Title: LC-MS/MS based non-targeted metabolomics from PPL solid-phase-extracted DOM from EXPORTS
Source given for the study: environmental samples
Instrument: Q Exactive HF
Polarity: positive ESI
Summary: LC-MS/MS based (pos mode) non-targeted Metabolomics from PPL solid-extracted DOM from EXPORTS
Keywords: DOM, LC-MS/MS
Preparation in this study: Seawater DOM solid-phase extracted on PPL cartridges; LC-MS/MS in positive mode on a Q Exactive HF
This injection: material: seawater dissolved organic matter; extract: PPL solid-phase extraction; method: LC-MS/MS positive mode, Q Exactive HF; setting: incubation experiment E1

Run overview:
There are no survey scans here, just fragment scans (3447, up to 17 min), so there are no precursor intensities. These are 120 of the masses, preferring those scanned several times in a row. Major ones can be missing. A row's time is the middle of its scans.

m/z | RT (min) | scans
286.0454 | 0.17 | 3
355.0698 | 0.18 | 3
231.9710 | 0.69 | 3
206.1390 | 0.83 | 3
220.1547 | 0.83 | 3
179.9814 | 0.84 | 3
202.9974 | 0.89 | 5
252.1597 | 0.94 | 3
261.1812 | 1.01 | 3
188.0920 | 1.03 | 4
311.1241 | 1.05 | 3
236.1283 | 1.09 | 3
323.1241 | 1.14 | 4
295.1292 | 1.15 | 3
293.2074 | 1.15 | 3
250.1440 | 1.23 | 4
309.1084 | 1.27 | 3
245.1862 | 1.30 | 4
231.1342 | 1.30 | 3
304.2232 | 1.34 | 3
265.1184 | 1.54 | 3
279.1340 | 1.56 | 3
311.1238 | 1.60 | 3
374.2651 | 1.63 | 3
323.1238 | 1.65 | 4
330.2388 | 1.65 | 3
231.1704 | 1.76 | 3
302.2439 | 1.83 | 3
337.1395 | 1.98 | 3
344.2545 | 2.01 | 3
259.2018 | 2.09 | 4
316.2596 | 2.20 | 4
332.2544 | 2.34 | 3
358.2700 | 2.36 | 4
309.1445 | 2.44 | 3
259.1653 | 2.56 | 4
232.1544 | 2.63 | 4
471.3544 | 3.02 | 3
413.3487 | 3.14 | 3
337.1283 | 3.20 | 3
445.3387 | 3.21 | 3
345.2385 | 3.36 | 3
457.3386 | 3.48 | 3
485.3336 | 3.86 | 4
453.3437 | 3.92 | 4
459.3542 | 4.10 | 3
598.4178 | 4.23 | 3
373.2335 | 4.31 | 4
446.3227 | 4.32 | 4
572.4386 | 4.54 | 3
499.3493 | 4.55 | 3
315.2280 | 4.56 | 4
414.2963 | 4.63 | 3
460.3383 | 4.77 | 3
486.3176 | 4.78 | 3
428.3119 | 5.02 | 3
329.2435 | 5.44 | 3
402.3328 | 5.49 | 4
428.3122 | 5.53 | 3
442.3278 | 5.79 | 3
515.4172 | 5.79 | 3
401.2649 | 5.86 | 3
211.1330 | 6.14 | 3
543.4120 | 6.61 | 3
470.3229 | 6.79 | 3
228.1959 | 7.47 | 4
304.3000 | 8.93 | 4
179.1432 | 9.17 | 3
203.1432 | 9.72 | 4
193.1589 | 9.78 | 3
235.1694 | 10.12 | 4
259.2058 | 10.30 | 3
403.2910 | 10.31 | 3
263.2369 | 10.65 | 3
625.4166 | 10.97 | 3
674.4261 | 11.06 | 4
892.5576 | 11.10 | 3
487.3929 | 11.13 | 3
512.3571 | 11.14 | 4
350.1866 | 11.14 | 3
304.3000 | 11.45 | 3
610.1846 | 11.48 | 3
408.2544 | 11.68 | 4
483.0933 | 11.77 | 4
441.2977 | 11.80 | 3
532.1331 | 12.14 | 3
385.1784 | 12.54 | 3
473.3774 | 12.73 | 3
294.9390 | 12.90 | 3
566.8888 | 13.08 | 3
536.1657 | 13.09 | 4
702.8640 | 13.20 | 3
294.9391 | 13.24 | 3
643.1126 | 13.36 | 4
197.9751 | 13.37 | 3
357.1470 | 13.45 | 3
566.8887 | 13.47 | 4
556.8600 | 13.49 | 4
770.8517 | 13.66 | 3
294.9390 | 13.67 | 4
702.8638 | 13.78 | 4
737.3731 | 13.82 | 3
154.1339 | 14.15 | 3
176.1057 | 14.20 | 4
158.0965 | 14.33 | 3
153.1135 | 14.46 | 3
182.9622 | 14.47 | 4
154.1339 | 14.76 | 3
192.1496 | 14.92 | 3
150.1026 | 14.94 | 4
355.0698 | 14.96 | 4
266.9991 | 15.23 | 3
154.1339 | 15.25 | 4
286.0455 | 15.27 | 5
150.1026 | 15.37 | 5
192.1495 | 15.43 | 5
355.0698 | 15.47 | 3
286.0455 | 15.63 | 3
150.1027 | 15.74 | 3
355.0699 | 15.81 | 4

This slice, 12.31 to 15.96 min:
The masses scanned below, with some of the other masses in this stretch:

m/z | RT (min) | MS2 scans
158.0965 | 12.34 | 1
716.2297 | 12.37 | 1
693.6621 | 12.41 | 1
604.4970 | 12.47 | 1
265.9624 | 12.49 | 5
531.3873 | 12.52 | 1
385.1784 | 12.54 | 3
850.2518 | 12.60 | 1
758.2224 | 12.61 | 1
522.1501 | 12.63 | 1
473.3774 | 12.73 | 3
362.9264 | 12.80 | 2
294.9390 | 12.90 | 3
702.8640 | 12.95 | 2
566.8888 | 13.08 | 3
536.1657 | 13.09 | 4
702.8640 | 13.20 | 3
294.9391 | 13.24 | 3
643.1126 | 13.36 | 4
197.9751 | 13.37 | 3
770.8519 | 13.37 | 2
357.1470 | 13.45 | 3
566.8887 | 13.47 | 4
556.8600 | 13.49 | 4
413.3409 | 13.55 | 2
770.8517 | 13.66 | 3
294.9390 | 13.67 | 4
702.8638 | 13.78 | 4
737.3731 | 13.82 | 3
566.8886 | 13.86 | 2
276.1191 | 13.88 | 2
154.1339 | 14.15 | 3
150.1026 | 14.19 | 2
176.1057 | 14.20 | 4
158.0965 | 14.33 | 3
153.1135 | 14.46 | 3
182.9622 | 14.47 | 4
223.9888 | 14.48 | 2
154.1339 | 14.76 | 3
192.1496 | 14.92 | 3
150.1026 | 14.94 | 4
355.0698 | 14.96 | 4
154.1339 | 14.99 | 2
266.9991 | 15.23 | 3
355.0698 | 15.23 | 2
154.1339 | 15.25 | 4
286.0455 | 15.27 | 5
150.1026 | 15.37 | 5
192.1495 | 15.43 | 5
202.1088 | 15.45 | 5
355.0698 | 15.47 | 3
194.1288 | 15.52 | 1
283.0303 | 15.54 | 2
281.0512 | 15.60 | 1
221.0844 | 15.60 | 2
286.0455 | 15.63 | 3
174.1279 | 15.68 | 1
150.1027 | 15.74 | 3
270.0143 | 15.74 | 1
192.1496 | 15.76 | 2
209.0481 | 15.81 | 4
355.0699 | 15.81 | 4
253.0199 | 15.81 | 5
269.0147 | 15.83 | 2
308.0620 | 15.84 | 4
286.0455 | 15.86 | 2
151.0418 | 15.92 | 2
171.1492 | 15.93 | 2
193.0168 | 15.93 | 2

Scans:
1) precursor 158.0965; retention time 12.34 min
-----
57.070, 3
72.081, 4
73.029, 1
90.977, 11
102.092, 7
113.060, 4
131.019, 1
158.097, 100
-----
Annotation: Tentative composition C11H12N+. May be an in-source fragment.

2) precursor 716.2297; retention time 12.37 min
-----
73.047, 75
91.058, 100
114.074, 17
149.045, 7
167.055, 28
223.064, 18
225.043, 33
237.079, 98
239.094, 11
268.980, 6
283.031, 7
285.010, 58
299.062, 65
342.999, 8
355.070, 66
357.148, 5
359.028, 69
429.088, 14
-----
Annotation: Reads as siloxane background ion.

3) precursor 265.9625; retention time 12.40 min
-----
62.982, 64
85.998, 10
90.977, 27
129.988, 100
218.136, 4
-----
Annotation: Reads as inorganic or metal-containing ion.

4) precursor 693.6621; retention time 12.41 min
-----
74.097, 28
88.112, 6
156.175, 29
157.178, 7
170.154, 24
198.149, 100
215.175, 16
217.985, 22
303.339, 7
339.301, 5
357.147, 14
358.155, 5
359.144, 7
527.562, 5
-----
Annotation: Small ions: 170.154 C10H20NO+, 156.175 C10H22N+, 88.112 C5H14N+, 74.097 C4H12N+. No formula scored well. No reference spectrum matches.

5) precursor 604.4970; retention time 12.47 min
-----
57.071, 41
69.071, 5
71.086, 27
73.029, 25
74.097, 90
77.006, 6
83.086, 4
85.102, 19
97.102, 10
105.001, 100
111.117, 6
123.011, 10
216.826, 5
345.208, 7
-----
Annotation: Tentative composition C34H70NO5S+.
Peak assignments: 123.011: C3H7O3S+; 111.117: C8H15+; 105.001: C3H5O2S+; 97.102: C7H13+; 85.102: C6H13+; 83.086: C6H11+; 77.006: C2H5OS+; 73.029: C3H5O2+; 71.086: C5H11+; 69.071: C5H9+; 57.071: C4H9+

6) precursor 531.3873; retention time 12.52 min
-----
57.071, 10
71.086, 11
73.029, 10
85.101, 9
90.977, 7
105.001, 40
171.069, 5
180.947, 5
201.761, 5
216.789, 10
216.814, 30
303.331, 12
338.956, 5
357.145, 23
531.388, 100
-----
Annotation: Small ions: 85.101 C6H13+, 73.029 C3H5O2+, 71.086 C5H11+. No formula scored well. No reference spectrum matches.

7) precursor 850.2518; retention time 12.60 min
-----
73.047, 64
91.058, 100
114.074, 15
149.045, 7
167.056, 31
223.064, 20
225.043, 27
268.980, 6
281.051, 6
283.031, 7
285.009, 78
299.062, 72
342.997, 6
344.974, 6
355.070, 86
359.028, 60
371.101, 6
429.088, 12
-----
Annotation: Reads as siloxane background ion.

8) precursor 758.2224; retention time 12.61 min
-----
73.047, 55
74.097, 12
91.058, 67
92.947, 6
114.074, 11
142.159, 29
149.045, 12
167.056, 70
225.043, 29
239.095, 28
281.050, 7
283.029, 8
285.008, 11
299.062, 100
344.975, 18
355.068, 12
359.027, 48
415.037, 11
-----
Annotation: Reads as siloxane background ion.

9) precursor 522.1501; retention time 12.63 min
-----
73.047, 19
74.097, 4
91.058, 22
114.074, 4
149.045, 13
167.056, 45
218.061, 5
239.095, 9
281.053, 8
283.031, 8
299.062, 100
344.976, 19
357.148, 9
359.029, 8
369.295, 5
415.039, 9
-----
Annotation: Reads as siloxane background ion.

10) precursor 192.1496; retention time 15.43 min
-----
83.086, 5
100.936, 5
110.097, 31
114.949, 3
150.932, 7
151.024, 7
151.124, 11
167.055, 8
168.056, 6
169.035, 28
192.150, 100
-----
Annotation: Tentative composition C11H18N3+.

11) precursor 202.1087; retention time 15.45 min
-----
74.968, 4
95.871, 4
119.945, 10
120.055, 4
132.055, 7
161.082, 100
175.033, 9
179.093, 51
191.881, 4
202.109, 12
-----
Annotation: Composition C10H12N5+; not identified further. A better scan would help confirm this.
Peak assignments: 202.109: C10H12N5+ (precursor); 161.082: C8H9N4+ (loss of C2H3N); 132.055: C7H6N3+ (loss of C3H6N2); 120.055: C6H6N3+ (loss of C4H6N2)

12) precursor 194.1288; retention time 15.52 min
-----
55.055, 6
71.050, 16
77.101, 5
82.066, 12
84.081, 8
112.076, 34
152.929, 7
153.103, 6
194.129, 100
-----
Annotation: C10H16N3O+; most likely C10H15N3O as [M+H]+. No structure assigned.
Peak assignments: 194.129: C10H16N3O+ (precursor); 153.103: C8H13N2O+ (loss of C2H3N); 112.076: C6H10NO+ (loss of C4H6N2); 84.081: C5H10N+; 82.066: C5H8N+; 71.050: C4H7O+; 55.055: C4H7+

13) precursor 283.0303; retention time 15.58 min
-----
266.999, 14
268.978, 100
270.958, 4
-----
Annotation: Reads as inorganic or metal-containing ion.

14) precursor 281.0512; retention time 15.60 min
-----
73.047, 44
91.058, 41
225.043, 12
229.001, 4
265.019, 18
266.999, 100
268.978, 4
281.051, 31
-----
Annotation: Reads as siloxane background ion.

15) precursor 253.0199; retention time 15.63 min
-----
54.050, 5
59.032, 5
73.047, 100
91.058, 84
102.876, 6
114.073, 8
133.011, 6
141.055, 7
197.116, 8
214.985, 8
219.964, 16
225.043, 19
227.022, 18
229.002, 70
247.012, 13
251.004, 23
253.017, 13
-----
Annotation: Probably not a sample metabolite as such: iron adduct ion, FeC7H17O4S+.

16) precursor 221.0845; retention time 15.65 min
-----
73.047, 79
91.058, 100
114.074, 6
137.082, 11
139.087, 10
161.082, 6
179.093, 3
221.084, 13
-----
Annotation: Reads as metal adduct ion.

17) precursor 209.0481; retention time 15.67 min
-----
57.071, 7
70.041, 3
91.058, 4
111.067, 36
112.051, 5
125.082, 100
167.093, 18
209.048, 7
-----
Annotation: Small ions: 111.067 C4H7N4+, 57.071 C4H9+. No formula scored well. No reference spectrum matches.

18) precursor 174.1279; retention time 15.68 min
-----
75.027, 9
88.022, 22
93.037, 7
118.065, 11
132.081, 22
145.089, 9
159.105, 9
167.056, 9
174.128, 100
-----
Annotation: [M+H]+ of C12H15N; a weak lead is 2,2,4-Trimethyl-1,2-dihydroquinoline, CC1=CC(C)(C)Nc2ccccc21 or something close to it.
Peak assignments: 174.128: C12H16N+ (precursor); 159.105: C11H13N+•; 145.089: C10H11N+•; 132.081: C9H10N+ (loss of C3H6); 118.065: C8H8N+ (loss of C4H8)
Chance of each structure for C12H15N [M+H]+: 2,2,4-Trimethyl-1,2-dihydroquinoline, CC1=CC(C)(C)Nc2ccccc21: 0.40; something else: 0.60

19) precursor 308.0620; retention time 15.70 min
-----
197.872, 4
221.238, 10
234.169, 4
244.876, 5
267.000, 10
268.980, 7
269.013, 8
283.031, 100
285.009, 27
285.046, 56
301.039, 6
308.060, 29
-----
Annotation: Reads as metal adduct ion.

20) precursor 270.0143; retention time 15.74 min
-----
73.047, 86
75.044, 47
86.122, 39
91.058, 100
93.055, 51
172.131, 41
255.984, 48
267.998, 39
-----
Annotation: Reads as siloxane background ion. A better scan would help confirm this.

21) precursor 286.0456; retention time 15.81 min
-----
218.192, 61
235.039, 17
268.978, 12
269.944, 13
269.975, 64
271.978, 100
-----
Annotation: Reads as inorganic or metal-containing ion. A better scan would help confirm this.

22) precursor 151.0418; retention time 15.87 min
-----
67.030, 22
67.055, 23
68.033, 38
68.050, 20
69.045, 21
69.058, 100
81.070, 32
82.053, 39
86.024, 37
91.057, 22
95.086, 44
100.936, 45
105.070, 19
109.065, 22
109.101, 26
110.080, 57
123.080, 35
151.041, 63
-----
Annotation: No formula scored well. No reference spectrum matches.

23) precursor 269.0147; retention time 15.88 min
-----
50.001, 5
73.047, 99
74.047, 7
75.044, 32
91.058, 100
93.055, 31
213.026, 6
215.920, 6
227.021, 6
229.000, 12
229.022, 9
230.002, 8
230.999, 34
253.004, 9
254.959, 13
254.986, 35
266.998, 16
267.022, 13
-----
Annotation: No formula scored well. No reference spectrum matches.

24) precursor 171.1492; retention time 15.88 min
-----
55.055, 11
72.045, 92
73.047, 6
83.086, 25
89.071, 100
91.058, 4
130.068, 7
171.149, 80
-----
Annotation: C9H19N2O+; most likely C9H18N2O as [M+H]+. No structure assigned.
Peak assignments: 171.149: C9H19N2O+ (precursor); 89.071: C3H9N2O+ (loss of C6H10); 83.086: C6H11+ (loss of C3H8N2O); 72.045: C3H6NO+ (loss of C6H13N); 55.055: C4H7+
Chance of each structure for C9H18N2O [M+H]+: 3-Cyclohexyl-1,1-dimethylurea, CN(C)C(=O)NC1CCCCC1: 0.14; something else: 0.86

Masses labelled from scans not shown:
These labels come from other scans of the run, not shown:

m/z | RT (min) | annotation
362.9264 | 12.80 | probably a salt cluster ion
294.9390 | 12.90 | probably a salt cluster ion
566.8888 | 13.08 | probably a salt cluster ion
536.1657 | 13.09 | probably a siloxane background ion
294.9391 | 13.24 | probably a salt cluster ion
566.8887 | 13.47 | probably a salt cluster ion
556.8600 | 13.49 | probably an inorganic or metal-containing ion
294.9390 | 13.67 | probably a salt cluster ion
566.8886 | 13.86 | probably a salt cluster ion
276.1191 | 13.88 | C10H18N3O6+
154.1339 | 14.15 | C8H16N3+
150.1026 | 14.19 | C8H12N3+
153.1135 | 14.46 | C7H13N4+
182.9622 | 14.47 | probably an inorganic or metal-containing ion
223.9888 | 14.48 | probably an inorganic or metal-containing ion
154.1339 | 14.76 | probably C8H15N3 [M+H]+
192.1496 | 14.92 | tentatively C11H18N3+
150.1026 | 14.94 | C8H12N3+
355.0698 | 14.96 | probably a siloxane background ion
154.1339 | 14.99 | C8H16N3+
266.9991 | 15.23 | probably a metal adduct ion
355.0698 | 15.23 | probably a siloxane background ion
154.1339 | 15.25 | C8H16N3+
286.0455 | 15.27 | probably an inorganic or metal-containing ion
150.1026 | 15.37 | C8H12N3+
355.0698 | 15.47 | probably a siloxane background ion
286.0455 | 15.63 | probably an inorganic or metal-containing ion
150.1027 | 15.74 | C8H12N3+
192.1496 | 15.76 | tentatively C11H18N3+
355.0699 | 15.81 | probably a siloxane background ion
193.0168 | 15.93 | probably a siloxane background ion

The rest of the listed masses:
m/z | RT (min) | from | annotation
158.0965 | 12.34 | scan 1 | tentatively C11H12N+
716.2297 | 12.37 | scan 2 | probably a siloxane background ion
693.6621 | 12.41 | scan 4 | unassigned
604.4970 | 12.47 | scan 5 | tentatively C34H70NO5S+
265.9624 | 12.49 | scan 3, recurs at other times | probably an inorganic or metal-containing ion (perhaps background, or a peak's tail)
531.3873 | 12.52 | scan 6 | unassigned
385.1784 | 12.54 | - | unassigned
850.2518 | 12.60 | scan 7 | probably a siloxane background ion
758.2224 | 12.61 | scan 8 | probably a siloxane background ion
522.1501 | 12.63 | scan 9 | probably a siloxane background ion
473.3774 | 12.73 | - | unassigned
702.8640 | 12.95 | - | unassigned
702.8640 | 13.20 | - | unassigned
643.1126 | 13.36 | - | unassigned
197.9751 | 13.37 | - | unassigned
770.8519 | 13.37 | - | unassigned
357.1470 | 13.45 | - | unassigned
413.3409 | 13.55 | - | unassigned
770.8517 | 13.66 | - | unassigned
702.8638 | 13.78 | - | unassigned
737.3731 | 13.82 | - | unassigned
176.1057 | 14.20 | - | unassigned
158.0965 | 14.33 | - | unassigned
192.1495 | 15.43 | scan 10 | tentatively C11H18N3+
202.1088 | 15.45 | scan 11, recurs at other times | probably C10H12N5+ (perhaps background, or a peak's tail)
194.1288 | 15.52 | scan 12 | probably C10H15N3O [M+H]+
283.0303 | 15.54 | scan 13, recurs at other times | probably an inorganic or metal-containing ion (perhaps background, or a peak's tail)
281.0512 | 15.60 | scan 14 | probably a siloxane background ion
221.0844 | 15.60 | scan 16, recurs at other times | probably a metal adduct ion (perhaps background, or a peak's tail)
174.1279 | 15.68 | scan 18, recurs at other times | tentatively 2,2,4-Trimethyl-1,2-dihydroquinoline or an isomer, C12H15N [M+H]+, usually a lab contaminant (perhaps background, or a peak's tail)
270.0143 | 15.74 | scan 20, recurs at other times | probably a siloxane background ion (perhaps background, or a peak's tail)
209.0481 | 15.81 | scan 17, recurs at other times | unassigned (perhaps background, or a peak's tail)
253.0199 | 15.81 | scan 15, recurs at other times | probably an iron adduct ion (perhaps background, or a peak's tail)
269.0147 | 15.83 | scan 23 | unassigned
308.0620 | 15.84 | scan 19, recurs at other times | probably a metal adduct ion (perhaps background, or a peak's tail)
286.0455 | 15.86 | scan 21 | probably an inorganic or metal-containing ion
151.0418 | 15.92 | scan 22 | unassigned
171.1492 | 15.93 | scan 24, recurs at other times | probably C9H18N2O [M+H]+ (perhaps background, or a peak's tail)